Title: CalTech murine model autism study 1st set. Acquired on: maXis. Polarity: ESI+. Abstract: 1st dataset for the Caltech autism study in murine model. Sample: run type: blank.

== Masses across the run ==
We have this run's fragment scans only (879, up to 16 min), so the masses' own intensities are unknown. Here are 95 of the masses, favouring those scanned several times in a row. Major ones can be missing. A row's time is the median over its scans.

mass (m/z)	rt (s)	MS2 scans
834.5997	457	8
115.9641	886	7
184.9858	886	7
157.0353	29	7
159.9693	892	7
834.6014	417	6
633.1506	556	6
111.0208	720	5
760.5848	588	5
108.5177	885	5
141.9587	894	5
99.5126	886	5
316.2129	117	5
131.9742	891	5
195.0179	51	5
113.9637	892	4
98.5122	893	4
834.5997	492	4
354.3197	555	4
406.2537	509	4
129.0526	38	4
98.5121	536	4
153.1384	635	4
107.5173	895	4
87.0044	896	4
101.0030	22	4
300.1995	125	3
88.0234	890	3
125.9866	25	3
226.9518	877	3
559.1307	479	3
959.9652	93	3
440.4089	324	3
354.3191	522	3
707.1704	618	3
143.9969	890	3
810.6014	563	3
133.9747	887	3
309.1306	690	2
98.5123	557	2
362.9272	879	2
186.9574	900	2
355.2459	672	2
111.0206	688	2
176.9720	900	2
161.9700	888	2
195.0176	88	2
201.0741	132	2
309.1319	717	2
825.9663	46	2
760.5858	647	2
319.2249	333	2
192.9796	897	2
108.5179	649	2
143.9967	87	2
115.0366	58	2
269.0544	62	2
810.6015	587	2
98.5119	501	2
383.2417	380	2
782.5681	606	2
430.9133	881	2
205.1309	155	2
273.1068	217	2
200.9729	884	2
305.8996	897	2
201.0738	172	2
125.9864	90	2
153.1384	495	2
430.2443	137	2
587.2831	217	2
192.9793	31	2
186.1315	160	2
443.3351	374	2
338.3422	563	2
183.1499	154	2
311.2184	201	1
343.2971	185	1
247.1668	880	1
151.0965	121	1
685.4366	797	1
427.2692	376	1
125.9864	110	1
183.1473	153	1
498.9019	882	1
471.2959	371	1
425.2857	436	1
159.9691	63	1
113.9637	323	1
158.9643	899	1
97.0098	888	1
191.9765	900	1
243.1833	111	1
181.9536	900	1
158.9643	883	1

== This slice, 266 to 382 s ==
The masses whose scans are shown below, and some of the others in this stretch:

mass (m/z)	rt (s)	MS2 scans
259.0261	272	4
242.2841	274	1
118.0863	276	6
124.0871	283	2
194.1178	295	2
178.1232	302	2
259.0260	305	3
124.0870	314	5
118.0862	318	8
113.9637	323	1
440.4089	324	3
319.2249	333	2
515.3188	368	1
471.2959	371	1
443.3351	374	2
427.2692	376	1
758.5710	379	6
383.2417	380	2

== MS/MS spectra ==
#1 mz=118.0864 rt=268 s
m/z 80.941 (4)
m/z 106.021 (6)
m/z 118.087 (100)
Best ion formula, uncertain: C5H12NO2+. A better scan would help confirm this.

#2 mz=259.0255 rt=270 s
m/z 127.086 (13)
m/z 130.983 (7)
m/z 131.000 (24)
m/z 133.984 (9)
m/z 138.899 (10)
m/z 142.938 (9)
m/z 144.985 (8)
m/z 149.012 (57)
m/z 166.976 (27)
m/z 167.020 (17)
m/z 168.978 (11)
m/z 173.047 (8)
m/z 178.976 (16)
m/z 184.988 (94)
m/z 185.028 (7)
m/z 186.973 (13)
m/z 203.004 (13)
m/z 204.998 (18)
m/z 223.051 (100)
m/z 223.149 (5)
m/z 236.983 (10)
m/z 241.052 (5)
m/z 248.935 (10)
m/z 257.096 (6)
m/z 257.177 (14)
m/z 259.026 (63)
Reads as metal adduct ion.

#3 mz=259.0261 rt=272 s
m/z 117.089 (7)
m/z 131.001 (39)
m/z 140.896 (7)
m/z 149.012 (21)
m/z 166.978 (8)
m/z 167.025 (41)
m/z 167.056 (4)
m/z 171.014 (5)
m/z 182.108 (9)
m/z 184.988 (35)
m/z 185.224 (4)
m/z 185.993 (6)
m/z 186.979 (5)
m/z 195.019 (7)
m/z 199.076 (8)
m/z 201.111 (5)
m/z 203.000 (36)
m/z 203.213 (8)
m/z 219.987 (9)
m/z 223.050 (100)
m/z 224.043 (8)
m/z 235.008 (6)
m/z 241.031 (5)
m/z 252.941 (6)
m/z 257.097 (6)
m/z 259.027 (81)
Probably not a sample metabolite as such: iron adduct ion, FeC9H15O5+.

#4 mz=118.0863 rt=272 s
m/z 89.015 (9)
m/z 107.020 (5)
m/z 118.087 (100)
Composition C5H12NO2+; not identified further. A better scan would help confirm this.

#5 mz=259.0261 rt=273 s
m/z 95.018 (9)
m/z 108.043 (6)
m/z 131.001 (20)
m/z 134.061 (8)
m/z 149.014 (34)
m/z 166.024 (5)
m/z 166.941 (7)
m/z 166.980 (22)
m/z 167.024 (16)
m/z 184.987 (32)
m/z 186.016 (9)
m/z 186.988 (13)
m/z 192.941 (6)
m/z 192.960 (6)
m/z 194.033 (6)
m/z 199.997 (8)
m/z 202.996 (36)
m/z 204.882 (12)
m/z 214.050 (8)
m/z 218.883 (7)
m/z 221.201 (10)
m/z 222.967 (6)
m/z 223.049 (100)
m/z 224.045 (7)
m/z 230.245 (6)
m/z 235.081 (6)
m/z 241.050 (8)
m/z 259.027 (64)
Probably not a sample metabolite as such: iron adduct ion, FeC9H15O5+. A better scan would help confirm this.

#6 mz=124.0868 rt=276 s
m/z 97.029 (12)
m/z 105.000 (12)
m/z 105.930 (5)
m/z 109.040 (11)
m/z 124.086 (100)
Best ion formula, uncertain: C6H10N3+.

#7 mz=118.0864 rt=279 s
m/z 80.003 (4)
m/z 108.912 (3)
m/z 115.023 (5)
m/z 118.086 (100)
Best ion formula, uncertain: C5H12NO2+.

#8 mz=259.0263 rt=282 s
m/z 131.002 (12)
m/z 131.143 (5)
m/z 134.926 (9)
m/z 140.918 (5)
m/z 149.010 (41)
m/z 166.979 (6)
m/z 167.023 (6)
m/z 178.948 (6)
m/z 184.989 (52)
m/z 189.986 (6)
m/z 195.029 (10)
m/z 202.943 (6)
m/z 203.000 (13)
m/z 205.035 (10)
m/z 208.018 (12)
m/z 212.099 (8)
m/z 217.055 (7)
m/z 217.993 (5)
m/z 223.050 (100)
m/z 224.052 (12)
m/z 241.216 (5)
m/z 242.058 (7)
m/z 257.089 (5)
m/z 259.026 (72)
Reads as metal adduct ion.

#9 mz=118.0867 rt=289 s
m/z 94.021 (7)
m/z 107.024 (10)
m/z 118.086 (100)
Best ion formula, uncertain: C5H12NO2+. A better scan would help confirm this.

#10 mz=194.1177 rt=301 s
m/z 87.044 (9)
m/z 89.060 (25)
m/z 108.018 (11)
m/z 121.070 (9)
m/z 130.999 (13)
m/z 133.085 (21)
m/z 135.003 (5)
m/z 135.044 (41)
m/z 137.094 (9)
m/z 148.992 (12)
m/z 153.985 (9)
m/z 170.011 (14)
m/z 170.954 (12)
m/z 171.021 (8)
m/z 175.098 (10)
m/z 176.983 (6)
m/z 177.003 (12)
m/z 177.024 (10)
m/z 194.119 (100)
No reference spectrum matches. No formula scored well. Precursor loses C3H9N to 135.044.

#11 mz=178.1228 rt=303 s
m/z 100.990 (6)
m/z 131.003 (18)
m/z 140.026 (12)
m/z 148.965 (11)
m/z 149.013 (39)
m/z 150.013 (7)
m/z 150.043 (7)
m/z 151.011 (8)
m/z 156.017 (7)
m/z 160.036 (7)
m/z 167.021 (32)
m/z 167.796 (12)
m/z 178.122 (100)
Composition C11H16NO+; not identified further. A better scan would help confirm this.

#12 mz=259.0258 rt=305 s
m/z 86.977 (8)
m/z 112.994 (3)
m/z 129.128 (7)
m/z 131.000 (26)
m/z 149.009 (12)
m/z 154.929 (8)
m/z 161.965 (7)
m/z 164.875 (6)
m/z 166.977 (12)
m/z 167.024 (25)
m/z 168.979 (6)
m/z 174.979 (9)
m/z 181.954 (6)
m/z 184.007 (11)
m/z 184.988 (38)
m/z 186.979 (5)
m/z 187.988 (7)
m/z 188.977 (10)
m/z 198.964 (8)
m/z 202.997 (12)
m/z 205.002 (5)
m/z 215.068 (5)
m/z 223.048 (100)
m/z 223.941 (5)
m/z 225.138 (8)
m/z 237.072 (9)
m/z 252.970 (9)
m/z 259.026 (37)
Probably not a sample metabolite as such: iron adduct ion, FeC9H15O5+. A better scan would help confirm this.

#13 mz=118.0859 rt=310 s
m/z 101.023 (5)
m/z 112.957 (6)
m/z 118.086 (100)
Best ion formula, uncertain: C5H12NO2+. A better scan would help confirm this.

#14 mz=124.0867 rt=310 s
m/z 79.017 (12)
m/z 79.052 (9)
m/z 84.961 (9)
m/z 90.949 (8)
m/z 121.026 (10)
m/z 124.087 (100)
Likely formula C6H9N3 ([M+H]+, ion C6H10N3+).

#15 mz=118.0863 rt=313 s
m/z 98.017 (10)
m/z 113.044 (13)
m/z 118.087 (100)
Best ion formula, uncertain: C5H12NO2+. A better scan would help confirm this.

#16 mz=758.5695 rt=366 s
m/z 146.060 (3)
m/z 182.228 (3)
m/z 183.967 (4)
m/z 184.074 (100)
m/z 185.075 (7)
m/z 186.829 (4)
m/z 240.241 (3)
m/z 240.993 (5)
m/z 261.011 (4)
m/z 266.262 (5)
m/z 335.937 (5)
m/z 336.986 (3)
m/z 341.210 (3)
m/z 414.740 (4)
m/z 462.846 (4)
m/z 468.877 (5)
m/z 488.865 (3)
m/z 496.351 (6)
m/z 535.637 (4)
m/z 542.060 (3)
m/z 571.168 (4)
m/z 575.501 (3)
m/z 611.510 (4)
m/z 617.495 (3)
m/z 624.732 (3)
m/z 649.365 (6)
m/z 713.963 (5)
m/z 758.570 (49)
phosphatidylcholine; PC 34:2; C42H80NO8P; [M+H]+. Sum composition; the individual chains are not resolved.

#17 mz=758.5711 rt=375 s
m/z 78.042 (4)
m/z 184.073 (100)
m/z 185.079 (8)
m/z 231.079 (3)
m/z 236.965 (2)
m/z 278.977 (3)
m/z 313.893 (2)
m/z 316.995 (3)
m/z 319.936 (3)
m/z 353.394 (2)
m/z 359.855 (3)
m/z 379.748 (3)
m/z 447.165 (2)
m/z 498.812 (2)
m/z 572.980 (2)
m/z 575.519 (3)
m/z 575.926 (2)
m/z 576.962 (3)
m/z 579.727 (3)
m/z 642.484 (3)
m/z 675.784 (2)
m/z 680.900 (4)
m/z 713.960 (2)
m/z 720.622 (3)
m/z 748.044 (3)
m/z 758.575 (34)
[M+H]+ of PC 34:2, C42H80NO8P (rule-based lipid annotation).
Peak assignments: 184.073 C5H15NO4P+; 758.575 C42H81NO8P+ precursor

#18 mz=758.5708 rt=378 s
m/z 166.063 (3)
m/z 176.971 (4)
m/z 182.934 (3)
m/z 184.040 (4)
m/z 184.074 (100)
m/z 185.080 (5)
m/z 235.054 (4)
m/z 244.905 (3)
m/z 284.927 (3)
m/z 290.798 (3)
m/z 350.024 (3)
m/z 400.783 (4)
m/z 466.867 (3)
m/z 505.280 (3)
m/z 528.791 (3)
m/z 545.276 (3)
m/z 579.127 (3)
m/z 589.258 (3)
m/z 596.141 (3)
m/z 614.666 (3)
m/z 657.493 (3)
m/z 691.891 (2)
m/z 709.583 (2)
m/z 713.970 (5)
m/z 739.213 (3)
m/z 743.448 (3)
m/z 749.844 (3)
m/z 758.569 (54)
Lipid: PC 34:2 (C42H80NO8P, [M+H]+).

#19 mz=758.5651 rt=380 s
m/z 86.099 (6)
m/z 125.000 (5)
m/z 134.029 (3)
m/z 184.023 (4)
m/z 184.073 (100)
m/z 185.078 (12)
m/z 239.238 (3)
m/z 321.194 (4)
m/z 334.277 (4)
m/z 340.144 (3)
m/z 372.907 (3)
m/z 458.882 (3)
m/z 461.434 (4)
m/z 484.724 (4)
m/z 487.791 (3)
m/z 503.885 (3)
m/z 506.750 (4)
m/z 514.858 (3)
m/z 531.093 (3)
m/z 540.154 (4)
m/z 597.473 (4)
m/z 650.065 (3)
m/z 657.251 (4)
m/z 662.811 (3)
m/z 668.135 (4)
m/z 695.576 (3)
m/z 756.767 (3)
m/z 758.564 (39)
PC 34:2, C42H80NO8P, [M+H]+; phosphatidylcholine by its class-specific fragments.
Peak assignments: 125.000 C2H6O4P+; 184.073 C5H15NO4P+; 758.564 C42H81NO8P+ precursor

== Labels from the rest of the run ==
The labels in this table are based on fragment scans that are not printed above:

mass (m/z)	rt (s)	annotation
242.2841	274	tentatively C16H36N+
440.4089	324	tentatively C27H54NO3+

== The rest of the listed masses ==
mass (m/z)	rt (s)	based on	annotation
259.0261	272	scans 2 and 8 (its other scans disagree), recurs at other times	probably a metal adduct ion (perhaps background, or a peak's tail)
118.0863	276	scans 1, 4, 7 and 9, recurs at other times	tentatively C5H12NO2+ (perhaps background, or a peak's tail)
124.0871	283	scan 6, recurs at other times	tentatively C6H10N3+ (perhaps background, or a peak's tail)
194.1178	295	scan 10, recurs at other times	unknown (perhaps background, or a peak's tail)
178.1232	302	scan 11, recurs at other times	probably C11H16NO+ (perhaps background, or a peak's tail)
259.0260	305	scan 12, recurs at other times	probably an iron adduct ion (perhaps background, or a peak's tail)
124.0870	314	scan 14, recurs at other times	probably C6H9N3 [M+H]+ (perhaps background, or a peak's tail)
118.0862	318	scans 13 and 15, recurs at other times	tentatively C5H12NO2+ (perhaps background, or a peak's tail)
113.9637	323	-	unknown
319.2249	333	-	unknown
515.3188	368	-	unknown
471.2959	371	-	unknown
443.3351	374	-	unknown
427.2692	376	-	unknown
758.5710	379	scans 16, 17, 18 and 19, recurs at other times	PC 34:2, C42H80NO8P [M+H]+ (perhaps background, or a peak's tail)
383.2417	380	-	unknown